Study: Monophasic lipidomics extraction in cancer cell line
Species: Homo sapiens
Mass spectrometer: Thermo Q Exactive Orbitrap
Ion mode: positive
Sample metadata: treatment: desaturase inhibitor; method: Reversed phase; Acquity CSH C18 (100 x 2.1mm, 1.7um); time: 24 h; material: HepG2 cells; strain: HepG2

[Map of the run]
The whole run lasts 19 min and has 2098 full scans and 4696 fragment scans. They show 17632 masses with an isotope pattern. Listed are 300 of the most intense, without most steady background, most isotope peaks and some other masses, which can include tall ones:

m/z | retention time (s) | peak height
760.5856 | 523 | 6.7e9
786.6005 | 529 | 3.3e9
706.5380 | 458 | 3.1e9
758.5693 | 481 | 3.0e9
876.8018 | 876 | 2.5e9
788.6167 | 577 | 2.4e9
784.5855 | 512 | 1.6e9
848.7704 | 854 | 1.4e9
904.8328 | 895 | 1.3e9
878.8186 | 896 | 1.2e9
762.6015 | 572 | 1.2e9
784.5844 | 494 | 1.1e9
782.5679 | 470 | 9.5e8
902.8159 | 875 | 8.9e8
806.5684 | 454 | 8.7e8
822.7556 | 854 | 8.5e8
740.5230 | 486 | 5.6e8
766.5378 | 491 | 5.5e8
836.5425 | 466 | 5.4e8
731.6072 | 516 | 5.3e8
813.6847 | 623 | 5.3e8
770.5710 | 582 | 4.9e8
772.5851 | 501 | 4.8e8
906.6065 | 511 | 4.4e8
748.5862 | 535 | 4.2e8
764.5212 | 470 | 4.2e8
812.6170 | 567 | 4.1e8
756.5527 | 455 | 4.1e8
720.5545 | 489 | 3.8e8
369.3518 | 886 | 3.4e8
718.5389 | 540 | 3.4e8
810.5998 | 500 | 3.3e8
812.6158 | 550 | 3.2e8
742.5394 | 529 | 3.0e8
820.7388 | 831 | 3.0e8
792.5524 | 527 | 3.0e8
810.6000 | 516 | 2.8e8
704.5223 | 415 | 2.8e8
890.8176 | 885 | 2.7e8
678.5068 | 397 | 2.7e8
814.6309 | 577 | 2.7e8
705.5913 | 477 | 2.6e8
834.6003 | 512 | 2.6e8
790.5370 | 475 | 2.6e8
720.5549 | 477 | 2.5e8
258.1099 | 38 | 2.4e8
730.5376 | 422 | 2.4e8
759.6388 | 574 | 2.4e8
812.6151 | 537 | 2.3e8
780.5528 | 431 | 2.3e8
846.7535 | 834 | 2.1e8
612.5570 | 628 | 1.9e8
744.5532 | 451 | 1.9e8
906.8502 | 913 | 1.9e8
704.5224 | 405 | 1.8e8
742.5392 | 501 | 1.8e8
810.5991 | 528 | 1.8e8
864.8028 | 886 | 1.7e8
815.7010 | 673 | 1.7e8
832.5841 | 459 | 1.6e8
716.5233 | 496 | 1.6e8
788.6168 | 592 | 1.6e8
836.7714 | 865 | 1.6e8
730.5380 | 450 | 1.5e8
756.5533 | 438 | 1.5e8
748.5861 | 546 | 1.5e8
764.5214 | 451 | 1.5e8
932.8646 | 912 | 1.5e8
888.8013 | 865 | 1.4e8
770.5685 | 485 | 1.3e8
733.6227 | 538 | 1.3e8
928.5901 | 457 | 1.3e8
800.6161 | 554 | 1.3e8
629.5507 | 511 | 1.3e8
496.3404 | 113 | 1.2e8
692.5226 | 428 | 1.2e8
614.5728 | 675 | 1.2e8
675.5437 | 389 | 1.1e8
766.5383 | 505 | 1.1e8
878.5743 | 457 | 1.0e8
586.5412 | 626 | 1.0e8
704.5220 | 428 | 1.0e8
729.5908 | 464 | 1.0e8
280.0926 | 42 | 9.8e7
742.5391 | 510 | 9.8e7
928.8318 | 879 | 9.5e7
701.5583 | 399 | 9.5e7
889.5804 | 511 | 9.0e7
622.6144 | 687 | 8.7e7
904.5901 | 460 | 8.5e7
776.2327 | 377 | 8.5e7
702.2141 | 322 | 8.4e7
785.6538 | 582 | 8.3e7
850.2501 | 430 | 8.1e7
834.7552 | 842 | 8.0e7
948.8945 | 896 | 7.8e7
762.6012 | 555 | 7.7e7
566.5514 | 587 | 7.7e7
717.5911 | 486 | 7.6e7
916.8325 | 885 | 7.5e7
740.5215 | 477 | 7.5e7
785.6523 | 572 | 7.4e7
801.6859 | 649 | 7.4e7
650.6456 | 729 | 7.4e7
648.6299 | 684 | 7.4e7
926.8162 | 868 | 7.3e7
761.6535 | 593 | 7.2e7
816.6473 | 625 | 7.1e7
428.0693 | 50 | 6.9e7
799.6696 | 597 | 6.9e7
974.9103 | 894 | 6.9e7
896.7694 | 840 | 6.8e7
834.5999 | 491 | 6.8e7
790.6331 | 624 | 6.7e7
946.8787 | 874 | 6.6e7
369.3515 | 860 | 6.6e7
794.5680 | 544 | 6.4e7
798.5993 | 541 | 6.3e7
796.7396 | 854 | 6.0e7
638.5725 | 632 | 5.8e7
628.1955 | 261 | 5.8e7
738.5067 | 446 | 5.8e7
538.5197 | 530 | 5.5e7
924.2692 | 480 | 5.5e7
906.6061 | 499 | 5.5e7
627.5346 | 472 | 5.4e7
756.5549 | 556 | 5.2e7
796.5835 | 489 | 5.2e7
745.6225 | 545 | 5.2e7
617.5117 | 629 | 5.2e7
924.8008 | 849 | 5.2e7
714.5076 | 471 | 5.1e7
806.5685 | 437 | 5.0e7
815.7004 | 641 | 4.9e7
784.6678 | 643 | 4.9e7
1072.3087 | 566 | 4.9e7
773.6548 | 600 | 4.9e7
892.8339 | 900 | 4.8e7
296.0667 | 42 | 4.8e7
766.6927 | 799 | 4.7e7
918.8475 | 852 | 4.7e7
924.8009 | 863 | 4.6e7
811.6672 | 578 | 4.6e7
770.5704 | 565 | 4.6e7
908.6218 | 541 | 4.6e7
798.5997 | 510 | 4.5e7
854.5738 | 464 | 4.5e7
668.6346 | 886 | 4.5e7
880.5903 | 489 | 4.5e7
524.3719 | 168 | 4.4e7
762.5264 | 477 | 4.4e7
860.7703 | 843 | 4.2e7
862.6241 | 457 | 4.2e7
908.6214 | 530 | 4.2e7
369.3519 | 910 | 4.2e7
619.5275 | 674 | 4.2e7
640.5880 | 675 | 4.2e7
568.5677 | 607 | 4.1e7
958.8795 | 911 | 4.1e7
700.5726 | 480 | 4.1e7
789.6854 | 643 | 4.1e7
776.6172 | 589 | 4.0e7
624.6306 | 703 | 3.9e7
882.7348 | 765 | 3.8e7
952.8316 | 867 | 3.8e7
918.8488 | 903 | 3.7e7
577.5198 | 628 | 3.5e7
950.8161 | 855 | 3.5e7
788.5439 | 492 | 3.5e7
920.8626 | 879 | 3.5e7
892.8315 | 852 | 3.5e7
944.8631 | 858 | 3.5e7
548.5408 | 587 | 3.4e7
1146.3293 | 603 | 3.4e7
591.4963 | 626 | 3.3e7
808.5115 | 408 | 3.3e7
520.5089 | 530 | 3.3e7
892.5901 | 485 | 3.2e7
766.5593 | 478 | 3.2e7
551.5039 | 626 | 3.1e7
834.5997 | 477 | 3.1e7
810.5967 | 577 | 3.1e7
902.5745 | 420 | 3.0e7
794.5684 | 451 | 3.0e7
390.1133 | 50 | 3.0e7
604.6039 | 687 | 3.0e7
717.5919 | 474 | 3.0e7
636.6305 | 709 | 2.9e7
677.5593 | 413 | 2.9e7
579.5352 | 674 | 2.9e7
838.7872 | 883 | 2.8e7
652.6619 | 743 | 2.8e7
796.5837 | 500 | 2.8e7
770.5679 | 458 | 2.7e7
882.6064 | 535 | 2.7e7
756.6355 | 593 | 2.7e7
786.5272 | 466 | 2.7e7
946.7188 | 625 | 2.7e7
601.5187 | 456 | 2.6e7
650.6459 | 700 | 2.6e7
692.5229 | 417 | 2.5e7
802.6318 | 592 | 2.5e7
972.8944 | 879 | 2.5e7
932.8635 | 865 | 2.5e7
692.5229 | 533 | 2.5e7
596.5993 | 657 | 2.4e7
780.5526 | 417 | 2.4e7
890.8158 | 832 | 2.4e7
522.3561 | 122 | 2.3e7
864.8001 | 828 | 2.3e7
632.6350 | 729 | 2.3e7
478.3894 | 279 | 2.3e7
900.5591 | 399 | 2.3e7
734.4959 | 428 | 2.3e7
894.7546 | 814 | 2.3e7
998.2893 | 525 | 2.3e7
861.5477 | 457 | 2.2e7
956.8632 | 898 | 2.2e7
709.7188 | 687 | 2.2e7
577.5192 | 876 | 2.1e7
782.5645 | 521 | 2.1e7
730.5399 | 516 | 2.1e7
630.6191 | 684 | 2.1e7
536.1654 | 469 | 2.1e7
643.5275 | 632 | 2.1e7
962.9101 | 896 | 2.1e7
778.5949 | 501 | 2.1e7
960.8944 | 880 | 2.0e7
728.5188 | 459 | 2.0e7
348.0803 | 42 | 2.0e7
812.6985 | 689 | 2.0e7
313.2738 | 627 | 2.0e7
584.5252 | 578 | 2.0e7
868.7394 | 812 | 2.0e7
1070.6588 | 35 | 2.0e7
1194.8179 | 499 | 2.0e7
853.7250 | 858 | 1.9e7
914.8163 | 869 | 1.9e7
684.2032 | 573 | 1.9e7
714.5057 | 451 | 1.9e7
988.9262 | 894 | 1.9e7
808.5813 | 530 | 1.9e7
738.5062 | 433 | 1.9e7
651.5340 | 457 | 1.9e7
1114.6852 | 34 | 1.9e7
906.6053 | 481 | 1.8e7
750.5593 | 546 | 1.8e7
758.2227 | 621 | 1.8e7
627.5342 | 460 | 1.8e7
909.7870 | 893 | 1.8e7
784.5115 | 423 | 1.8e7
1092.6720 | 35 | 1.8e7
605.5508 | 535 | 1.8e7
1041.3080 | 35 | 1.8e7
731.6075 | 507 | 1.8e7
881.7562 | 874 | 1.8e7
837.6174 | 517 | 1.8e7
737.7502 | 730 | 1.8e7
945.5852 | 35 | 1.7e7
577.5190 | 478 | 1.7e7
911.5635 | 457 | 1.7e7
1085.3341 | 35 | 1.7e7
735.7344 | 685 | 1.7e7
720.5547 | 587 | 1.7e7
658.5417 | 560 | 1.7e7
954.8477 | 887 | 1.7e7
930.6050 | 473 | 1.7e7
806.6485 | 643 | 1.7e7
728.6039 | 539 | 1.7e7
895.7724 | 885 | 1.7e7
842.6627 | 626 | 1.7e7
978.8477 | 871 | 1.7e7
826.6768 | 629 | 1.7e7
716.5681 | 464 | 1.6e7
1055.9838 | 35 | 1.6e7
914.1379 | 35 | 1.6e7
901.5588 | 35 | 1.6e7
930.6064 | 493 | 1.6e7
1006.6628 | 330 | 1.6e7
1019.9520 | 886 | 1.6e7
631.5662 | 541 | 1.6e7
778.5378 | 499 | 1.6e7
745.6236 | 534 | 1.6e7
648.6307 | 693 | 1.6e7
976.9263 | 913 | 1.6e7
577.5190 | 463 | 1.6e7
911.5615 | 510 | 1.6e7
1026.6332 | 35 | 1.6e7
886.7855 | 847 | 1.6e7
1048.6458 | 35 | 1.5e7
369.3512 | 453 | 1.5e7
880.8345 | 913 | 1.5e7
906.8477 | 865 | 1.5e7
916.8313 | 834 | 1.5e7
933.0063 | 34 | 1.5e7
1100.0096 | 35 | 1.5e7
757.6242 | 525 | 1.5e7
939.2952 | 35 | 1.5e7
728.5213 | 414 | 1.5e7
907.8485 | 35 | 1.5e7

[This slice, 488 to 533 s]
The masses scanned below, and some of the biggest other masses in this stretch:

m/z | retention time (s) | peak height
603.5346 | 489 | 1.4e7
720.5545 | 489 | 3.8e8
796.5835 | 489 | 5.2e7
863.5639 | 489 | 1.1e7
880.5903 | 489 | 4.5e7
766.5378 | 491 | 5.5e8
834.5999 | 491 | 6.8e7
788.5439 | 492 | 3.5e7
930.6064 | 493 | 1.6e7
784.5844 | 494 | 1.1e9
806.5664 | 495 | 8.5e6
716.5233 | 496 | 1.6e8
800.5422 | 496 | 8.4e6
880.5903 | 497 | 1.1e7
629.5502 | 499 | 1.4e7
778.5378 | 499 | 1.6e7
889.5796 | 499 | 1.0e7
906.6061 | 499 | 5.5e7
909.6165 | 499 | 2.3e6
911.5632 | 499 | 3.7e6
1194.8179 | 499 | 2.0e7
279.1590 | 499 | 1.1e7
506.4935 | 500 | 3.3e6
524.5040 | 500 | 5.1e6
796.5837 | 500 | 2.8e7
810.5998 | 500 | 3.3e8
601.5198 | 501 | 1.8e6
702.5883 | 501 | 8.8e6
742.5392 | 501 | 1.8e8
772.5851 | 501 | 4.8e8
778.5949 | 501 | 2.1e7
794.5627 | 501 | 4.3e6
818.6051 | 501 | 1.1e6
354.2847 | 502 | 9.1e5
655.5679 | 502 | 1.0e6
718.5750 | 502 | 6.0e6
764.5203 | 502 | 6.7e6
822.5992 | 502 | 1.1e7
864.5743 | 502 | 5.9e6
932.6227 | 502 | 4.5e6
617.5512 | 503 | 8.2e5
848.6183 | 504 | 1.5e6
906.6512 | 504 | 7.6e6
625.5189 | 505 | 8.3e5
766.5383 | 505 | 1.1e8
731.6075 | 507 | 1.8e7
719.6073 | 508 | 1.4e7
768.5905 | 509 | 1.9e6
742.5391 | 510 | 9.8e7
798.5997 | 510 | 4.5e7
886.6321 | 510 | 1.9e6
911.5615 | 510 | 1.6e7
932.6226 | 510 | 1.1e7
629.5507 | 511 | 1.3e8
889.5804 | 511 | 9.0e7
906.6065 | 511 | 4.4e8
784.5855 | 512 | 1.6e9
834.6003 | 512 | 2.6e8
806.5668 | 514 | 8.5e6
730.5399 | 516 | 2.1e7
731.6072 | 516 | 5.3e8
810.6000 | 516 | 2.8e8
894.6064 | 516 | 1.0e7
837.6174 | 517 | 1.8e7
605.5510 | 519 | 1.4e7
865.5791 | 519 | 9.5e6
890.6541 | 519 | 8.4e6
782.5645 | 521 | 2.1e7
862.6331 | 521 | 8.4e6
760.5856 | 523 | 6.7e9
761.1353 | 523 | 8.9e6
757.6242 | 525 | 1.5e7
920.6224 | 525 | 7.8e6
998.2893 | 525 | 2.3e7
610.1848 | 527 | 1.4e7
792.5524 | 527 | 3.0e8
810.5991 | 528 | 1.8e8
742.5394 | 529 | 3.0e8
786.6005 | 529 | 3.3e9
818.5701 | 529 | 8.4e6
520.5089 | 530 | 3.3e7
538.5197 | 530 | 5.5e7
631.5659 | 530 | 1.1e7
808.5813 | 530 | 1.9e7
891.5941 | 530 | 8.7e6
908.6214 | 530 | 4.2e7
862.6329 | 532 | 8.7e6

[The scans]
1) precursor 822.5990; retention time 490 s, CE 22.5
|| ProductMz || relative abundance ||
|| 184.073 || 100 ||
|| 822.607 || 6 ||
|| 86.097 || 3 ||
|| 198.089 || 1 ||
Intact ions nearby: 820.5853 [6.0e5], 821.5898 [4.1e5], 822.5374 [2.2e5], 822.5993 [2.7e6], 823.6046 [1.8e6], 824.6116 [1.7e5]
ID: Tentative composition C47H85NO8P+.

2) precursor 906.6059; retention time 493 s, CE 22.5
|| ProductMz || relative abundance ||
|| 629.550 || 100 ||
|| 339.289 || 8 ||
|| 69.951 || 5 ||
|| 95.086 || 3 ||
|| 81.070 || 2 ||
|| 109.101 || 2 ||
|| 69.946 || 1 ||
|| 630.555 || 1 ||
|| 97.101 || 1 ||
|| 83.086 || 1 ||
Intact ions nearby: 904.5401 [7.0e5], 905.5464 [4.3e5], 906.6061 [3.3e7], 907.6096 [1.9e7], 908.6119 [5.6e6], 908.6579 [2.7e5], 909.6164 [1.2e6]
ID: PI 38:3, C47H85O13P, [M+NH4]+; phosphatidylinositol by its class-specific fragments.

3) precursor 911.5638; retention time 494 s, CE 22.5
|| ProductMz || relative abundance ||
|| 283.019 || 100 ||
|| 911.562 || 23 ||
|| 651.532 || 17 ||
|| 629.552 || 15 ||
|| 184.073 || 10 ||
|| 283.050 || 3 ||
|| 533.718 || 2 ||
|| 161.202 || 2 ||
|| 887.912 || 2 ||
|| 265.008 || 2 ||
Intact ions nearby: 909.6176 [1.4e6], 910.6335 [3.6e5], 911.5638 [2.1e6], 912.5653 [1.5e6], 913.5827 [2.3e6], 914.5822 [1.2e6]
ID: Appears at about the same time as scan 2, and together they fit one molecule, C47H85O13P, as [M+NH4]+ there and [M+Na]+ here. [M+Na]+ of PI 38:3, C47H85O13P.

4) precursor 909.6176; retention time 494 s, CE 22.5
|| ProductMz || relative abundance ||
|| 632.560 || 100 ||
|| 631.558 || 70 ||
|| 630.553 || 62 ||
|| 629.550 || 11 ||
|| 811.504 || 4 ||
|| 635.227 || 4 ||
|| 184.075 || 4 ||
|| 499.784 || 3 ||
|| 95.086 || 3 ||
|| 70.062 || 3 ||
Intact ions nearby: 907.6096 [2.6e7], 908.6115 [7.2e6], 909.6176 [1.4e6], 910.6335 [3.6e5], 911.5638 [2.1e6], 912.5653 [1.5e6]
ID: Composition C46H90N2O13P+; not identified further. Another ion of the same compound would help confirm this.

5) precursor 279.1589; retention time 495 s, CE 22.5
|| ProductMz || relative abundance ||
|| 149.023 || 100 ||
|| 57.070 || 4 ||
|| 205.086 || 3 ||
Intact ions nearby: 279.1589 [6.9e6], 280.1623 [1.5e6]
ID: Likely formula C16H22O4 ([M+H]+, ion C16H23O4+). Likely class: Benzene and substituted derivatives.
Chance of each structure for C16H22O4 [M+H]+: Dibutyl phthalate, CCCCOC(=O)c1ccccc1C(=O)OCCCC, p=0.44; Diisobutyl phthalate, CC(C)COC(=O)c1ccccc1C(=O)OCC(C)C, p=0.10; Butyl isobutyl phthalate, CCCCOC(=O)c1ccccc1C(=O)OCC(C)C, p=0.06; Octyl hydrogen phthalate, CCCCCCCCOC(=O)c1ccccc1C(=O)O, p=0.06; none of these, p=0.34

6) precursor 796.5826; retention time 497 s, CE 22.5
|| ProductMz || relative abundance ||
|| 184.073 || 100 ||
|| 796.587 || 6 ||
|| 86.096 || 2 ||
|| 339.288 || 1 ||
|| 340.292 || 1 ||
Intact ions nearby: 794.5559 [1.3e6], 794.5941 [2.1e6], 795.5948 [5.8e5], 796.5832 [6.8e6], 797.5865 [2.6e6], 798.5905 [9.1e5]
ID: Likely formula C45H82NO8P ([M+H]+, ion C45H83NO8P+).

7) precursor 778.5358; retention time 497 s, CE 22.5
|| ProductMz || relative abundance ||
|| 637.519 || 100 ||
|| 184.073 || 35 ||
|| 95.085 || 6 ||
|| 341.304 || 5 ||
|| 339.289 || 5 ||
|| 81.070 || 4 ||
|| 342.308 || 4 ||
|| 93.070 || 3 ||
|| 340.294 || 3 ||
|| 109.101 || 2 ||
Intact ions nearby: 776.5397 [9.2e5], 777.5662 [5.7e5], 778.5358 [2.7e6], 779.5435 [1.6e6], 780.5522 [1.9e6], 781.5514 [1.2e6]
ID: Composition C44H77NO8P+; not identified further. Likely class: Glycerophospholipids.

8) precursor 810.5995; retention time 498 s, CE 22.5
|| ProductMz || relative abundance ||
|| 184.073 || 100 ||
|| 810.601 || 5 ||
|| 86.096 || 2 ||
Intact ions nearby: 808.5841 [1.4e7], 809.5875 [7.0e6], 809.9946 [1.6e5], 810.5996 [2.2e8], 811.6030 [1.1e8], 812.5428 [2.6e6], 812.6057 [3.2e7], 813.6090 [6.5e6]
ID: Likely formula C46H84NO8P ([M+H]+, ion C46H85NO8P+).

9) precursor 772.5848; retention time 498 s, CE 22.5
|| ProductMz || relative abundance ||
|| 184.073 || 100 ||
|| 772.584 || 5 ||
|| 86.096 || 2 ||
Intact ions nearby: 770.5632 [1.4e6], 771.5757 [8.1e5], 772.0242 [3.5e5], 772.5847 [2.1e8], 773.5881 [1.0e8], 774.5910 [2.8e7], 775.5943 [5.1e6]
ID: Likely formula C43H82NO8P ([M+H]+, ion C43H83NO8P+). Likely class: Glycerophospholipids.

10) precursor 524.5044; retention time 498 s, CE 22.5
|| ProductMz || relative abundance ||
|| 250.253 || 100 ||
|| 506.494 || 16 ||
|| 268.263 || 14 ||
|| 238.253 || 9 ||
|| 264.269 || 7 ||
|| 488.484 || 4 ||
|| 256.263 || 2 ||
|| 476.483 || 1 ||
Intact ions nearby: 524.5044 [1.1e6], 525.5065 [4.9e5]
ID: Likely formula C33H65NO3 ([M+H]+, ion C33H66NO3+). Likely class: Sphingolipids.

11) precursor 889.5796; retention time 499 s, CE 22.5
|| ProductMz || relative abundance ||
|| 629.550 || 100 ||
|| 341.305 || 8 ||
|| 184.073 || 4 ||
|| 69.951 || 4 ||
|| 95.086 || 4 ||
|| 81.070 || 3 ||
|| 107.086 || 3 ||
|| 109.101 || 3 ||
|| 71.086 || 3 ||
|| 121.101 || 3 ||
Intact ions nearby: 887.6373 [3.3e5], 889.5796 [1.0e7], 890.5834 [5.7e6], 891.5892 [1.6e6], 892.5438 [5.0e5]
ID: Appears at about the same time as scan 2, and the two masses fit one molecule, C47H85O13P, as [M+NH4]+ there and [M+H]+ here. That would make the ion C47H86O13P+.

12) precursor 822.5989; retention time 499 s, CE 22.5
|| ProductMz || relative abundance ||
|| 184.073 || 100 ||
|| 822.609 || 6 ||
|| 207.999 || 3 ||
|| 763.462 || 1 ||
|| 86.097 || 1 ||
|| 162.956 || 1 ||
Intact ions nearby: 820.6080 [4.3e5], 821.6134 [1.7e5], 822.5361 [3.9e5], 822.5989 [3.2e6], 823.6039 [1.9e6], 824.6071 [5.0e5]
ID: Composition C47H85NO8P+; not identified further. Likely class: Glycerophospholipids.

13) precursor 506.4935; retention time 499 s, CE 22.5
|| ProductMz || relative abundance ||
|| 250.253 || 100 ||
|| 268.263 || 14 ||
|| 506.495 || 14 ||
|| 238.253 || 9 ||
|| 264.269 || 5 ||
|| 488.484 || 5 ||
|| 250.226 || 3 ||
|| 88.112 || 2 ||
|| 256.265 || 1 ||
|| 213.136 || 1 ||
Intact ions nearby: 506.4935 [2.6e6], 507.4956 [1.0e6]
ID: Comes out with scan 10, and together they fit one molecule, C33H65NO3, as [M+H]+ there and [M+H-H2O]+ here. The ion is then C33H64NO2+.

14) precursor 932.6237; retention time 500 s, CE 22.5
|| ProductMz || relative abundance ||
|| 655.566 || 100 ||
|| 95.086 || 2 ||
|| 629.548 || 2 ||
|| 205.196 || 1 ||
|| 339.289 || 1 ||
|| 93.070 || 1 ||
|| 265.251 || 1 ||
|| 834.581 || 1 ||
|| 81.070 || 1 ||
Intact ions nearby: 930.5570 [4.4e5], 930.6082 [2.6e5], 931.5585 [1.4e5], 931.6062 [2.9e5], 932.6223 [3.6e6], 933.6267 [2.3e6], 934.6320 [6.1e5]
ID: [M+NH4]+ of PI 40:4, C49H87O13P (rule-based lipid annotation). Only the total of carbons and double bonds is known.

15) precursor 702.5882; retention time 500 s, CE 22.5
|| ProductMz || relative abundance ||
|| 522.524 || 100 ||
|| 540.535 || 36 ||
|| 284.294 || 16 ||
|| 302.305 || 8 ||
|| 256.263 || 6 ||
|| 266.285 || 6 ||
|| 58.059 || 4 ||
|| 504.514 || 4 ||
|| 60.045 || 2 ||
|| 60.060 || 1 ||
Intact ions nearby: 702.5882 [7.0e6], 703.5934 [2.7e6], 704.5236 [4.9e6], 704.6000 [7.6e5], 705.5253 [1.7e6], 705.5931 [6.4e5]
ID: HexCer 34:0;O2, C40H79NO8, [M+H]+ (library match). Belongs to hexosylceramide.

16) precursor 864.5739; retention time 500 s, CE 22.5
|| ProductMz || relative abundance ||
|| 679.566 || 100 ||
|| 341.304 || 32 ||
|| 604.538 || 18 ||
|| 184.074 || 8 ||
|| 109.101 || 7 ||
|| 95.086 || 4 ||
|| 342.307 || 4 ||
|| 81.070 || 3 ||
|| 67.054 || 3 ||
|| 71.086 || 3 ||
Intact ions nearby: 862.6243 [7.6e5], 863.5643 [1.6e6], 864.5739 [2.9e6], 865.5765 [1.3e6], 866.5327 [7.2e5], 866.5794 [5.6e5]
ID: Fragments are those of a phosphatidylserine. Mass fits PS 42:6, C48H82NO10P, as [M+H]+.

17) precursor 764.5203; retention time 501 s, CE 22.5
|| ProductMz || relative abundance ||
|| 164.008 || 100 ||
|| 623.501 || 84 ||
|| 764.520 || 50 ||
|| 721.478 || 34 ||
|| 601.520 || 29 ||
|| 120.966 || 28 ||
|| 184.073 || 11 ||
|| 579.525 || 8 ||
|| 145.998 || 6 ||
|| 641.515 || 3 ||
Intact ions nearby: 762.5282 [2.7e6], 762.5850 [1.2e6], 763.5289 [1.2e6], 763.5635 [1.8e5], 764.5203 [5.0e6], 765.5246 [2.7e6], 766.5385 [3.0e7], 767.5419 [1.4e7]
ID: Composition C41H76NNaO8P+; not identified further. Likely class: Glycerophospholipids.

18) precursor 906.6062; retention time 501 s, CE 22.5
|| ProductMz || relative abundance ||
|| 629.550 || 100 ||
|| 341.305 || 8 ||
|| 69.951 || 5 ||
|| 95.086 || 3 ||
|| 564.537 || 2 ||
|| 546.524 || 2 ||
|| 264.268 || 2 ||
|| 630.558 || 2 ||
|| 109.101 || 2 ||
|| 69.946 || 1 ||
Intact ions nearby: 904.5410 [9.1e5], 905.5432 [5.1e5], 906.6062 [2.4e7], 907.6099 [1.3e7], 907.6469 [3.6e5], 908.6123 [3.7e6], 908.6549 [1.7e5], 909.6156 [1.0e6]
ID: Lipid: PI 38:3 (C47H85O13P, [M+NH4]+).

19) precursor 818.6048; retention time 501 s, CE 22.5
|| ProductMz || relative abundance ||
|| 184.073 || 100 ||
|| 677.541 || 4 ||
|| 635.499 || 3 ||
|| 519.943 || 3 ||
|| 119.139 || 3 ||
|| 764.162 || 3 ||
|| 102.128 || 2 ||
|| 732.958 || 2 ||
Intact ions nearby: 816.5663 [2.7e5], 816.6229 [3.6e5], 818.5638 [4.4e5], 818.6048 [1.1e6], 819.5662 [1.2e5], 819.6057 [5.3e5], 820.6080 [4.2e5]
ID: Lipid: PC O-40:7 (C48H84NO7P, [M+H]+).

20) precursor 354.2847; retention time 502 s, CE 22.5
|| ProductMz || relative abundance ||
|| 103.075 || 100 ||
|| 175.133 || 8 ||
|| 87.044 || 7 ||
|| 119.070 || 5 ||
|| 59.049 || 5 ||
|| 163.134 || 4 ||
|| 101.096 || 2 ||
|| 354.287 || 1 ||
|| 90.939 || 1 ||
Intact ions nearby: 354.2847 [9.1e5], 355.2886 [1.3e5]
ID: Likely formula C17H36O6 ([M+NH4]+, ion C17H40NO6+). Likely class: Organooxygen compounds.
Chance of each structure for C17H36O6 [M+NH4]+: CCCCOCCOCCOCOCCOCCOCCCC, p=0.24; none of these, p=0.76

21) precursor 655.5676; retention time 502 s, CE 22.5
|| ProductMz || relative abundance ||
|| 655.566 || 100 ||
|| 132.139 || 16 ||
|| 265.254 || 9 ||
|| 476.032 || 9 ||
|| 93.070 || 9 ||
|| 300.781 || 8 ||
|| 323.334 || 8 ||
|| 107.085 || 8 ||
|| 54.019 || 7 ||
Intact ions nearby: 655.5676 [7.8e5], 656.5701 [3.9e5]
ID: Elutes with scan 14, whose fragments include this mass, so it may be a piece broken off in the ion source. From this scan alone: Tentative composition C43H75O4+.

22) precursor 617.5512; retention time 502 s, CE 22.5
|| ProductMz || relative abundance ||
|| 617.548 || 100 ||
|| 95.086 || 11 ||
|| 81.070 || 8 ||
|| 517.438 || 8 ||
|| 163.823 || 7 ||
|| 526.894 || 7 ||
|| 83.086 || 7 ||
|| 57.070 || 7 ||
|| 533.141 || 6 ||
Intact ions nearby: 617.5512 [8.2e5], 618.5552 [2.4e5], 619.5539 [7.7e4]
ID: Tentative composition C40H73O4+.

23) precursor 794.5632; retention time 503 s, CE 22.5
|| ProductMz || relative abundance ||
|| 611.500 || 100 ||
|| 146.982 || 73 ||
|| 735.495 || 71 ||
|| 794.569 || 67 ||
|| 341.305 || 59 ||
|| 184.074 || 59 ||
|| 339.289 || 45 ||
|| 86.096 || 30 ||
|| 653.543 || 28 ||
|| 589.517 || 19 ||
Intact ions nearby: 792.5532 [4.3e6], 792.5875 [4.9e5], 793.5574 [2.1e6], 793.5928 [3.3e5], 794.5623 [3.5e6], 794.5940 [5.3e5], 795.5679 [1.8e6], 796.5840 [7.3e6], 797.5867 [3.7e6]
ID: Tentative composition C43H82NNaO8P+.

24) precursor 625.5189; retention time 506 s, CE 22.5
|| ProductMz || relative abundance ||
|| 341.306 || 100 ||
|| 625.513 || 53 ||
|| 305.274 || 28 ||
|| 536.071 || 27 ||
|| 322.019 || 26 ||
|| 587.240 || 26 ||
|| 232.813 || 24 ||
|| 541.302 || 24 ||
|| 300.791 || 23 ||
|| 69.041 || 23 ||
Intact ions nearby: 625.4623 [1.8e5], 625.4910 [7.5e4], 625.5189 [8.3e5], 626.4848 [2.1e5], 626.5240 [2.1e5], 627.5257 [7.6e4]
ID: Composition C39H70NaO4+; not identified further. Another ion of the same compound would help confirm this. Much of the strong signal is not assigned to this ion.

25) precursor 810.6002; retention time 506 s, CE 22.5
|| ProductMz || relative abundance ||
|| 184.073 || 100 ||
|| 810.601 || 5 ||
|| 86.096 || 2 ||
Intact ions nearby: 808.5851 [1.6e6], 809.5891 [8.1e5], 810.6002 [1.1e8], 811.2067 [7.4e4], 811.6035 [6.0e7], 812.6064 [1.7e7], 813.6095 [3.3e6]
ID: Likely formula C46H84NO8P ([M+H]+, ion C46H85NO8P+).

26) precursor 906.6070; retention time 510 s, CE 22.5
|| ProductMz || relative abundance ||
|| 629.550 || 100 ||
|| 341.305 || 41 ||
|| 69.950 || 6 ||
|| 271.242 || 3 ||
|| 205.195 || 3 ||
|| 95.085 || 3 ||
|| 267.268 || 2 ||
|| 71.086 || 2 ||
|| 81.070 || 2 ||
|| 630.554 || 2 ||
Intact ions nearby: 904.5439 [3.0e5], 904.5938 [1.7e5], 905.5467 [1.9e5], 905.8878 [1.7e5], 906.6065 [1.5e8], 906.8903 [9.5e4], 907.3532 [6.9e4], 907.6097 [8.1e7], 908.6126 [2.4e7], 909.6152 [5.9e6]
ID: Level 3: PI 38:3 | C47H85O13P | [M+NH4]+. Sum composition; the individual chains are not resolved.

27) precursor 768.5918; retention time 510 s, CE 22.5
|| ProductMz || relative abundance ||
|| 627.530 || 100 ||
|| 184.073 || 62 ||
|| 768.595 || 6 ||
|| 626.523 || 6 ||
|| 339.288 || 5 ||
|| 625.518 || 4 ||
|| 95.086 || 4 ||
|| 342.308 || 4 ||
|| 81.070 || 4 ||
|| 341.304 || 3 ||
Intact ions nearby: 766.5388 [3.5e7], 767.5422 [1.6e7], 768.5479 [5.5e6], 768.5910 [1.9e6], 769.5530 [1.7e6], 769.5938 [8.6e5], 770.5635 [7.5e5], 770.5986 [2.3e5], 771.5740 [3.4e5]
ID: Likely formula C44H82NO7P ([M+H]+, ion C44H83NO7P+). Likely class: Glycerophospholipids. A better scan would help confirm this. The spectrum may be mixed.

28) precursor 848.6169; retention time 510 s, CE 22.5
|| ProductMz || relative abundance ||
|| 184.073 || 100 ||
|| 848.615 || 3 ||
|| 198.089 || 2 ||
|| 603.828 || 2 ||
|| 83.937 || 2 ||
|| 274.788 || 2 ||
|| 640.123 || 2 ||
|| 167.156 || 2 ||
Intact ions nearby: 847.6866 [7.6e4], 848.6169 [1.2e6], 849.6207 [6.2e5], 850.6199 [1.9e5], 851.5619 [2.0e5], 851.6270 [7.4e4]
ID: Tentative composition C49H87NO8P+. Likely class: Glycerophospholipids.

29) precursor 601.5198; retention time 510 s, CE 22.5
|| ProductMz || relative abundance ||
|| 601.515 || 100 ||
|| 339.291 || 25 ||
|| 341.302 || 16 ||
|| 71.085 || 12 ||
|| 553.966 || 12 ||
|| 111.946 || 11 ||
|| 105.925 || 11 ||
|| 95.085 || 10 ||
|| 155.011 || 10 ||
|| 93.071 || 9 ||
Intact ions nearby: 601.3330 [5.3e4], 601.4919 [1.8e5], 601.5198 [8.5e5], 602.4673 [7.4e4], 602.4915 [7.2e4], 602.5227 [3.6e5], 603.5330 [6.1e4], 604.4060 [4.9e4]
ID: Tentative composition C39H69O4+.

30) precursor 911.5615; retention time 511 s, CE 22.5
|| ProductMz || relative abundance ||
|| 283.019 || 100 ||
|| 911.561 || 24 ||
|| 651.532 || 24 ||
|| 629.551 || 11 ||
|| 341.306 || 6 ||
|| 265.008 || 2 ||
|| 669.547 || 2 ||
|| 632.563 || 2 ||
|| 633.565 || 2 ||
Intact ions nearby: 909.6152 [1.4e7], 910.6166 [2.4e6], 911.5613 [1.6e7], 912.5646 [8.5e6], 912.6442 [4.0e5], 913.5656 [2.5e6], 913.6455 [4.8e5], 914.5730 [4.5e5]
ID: Appears at about the same time as scan 26, and together they fit one molecule, C47H85O13P, as [M+NH4]+ there and [M+Na]+ here. [M+Na]+ of PI 38:3, C47H85O13P.

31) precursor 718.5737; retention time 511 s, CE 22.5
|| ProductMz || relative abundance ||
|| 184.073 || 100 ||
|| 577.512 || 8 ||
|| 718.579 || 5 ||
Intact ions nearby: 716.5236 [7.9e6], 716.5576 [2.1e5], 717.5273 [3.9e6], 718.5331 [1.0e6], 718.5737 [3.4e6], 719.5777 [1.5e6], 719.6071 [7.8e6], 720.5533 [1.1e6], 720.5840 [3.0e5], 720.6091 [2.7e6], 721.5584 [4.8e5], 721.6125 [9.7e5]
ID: Probably PC O-32:1, C40H80NO7P, as [M+H]+.

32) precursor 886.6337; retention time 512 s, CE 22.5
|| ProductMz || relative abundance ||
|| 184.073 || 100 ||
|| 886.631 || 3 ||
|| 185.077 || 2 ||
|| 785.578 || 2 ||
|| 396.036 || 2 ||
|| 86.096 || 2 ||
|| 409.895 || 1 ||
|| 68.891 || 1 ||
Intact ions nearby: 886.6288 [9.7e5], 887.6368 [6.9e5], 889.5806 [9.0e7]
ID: Lipid: PC 44:8 (C52H88NO8P, [M+H]+). Sum composition; the individual chains are not resolved.

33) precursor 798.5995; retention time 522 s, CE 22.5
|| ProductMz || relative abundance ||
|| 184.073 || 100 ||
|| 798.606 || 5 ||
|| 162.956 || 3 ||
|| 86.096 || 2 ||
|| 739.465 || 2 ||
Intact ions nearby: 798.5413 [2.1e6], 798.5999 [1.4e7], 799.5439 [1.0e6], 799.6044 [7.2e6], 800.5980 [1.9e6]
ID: Tentative composition C45H85NO8P+.

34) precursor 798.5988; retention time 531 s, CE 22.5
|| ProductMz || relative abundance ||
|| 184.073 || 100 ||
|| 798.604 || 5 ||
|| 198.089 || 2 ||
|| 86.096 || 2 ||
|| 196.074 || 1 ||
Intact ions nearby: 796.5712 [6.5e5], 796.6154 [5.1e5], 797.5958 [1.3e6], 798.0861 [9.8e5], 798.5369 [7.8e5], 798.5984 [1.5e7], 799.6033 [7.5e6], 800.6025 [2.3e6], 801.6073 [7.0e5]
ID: Tentative composition C45H85NO8P+.

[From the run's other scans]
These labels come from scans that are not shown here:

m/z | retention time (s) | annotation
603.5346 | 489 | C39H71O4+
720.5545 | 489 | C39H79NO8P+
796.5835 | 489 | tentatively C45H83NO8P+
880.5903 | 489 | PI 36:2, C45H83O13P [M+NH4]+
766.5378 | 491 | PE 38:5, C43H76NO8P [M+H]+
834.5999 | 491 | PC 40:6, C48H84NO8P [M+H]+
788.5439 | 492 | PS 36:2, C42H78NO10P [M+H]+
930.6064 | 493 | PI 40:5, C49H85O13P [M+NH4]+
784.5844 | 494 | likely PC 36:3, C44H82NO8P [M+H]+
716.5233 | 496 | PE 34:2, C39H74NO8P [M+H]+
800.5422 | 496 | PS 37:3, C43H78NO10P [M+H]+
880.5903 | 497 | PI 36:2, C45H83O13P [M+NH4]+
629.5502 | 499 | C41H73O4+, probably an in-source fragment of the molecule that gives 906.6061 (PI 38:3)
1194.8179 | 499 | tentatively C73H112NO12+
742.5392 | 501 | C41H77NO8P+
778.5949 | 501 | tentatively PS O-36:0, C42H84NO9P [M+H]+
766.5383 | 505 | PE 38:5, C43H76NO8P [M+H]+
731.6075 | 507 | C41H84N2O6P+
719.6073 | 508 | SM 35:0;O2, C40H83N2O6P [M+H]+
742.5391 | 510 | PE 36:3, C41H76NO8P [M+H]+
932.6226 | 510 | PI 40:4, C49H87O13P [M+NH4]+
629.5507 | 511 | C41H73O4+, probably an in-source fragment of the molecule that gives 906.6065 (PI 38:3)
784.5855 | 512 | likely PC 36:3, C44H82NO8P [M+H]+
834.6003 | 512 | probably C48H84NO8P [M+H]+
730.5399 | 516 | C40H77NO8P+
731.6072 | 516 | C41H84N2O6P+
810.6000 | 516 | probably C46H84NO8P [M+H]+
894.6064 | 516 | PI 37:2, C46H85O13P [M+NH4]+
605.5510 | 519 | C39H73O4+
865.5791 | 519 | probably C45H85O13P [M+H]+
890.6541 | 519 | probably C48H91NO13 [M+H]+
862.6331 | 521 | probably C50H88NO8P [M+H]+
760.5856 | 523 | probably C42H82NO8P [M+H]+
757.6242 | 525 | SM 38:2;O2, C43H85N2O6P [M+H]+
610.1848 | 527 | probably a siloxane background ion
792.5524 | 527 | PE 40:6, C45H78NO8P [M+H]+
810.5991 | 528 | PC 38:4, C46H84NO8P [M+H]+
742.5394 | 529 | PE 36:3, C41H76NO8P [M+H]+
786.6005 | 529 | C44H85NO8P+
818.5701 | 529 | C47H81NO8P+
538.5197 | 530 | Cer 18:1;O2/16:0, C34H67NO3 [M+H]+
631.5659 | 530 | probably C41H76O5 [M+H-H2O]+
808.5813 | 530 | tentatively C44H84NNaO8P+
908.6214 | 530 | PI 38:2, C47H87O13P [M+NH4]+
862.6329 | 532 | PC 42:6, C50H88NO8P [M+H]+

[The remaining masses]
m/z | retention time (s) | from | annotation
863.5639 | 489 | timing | probably [M+H]+ of the molecule that gives 880.5903 (PI 36:2)
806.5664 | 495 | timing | probably [M+Na]+ of the molecule that gives 784.5844 (likely PC 36:3)
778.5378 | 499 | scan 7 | C44H77NO8P+
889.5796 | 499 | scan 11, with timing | probably [M+H]+ of the molecule that gives 906.6061 (PI 38:3)
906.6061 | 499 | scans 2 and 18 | PI 38:3, C47H85O13P [M+NH4]+
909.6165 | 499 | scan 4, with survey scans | probably an isotope peak of 906.6061, and not the ion that its scan alone suggests
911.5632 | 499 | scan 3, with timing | probably [M+Na]+ of the molecule that gives 906.6061 (PI 38:3)
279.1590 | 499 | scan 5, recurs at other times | probably C16H22O4 [M+H]+ (perhaps background, or a peak's tail)
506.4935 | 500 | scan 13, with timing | probably [M+H-H2O]+ of the molecule that gives 524.5040 (C33H65NO3)
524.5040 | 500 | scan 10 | probably C33H65NO3 [M+H]+
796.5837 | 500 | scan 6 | probably C45H82NO8P [M+H]+
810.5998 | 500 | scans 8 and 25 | probably C46H84NO8P [M+H]+
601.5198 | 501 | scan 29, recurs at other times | tentatively C39H69O4+ (perhaps background, or a peak's tail)
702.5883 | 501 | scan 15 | putatively HexCer 34:0;O2, C40H79NO8 [M+H]+
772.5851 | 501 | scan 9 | probably C43H82NO8P [M+H]+
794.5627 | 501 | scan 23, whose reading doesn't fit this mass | no label
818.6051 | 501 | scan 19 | PC O-40:7, C48H84NO7P [M+H]+
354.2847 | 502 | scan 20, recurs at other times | probably C17H36O6 [M+NH4]+ (perhaps background, or a peak's tail)
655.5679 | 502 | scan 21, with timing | C43H75O4+, probably an in-source fragment of the molecule that gives 932.6227 (PI 40:4)
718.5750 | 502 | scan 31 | likely PC O-32:1, C40H80NO7P [M+H]+
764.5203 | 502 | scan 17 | C41H76NNaO8P+
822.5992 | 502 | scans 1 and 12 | tentatively C47H85NO8P+
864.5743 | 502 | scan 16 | PS 42:6, C48H82NO10P [M+H]+
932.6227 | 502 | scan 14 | PI 40:4, C49H87O13P [M+NH4]+
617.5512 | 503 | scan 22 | tentatively C40H73O4+
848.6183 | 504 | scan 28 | tentatively C49H87NO8P+
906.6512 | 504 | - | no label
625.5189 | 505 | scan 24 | probably C39H70NaO4+ (the spectrum may be mixed)
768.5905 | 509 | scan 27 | probably C44H82NO7P [M+H]+ (the spectrum may be mixed)
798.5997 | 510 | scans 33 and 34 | tentatively C45H85NO8P+
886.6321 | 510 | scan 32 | PC 44:8, C52H88NO8P [M+H]+
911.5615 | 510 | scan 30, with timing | probably [M+Na]+ of the molecule that gives 906.6065 (PI 38:3)
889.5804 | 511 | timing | probably [M+H]+ of the molecule that gives 906.6065 (PI 38:3)
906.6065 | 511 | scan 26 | PI 38:3, C47H85O13P [M+NH4]+
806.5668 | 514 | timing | probably [M+Na]+ of the molecule that gives 784.5855 (likely PC 36:3)
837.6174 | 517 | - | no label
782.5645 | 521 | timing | probably [M+Na]+ of the molecule that gives 760.5856 (C42H82NO8P)
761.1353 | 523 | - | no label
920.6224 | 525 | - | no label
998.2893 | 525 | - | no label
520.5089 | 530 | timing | probably [M+H-H2O]+ of the molecule that gives 538.5197 (Cer 18:1;O2/16:0)
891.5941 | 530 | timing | probably [M+H]+ of the molecule that gives 908.6214 (PI 38:2)

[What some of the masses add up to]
- At 489 s, 2 masses probably come from one molecule, PI 36:2 (C45H83O13P): 880.5903 [M+NH4]+ and 863.5639 [M+H]+.
- At 494 s, 2 masses probably come from one molecule, likely PC 36:3 (C44H82NO8P): 784.5844 [M+H]+ and 806.5664 [M+Na]+.
- At 499 s, 4 masses probably come from one molecule, PI 38:3 (C47H85O13P): 906.6061 [M+NH4]+, 889.5796 [M+H]+, 911.5632 [M+Na]+ and 629.5502 fragment.
- At 500 s, 2 masses probably come from one molecule, C33H65NO3: 524.5040 [M+H]+ and 506.4935 [M+H-H2O]+.
- At 502 s, 2 masses probably come from one molecule, PI 40:4 (C49H87O13P): 932.6227 [M+NH4]+ and 655.5679 fragment.
- At 511 s, 4 masses probably come from one molecule, PI 38:3 (C47H85O13P): 906.6065 [M+NH4]+, 889.5804 [M+H]+, 911.5615 [M+Na]+ and 629.5507 fragment.
- At 512 s, 2 masses probably come from one molecule, likely PC 36:3 (C44H82NO8P): 784.5855 [M+H]+ and 806.5668 [M+Na]+.
- At 523 s, 2 masses probably come from one molecule, C42H82NO8P: 760.5856 [M+H]+ and 782.5645 [M+Na]+.
- At 530 s, 2 masses probably come from one molecule, Cer 18:1;O2/16:0 (C34H67NO3): 538.5197 [M+H]+ and 520.5089 [M+H-H2O]+.
- At 530 s, 2 masses probably come from one molecule, PI 38:2 (C47H87O13P): 908.6214 [M+NH4]+ and 891.5941 [M+H]+.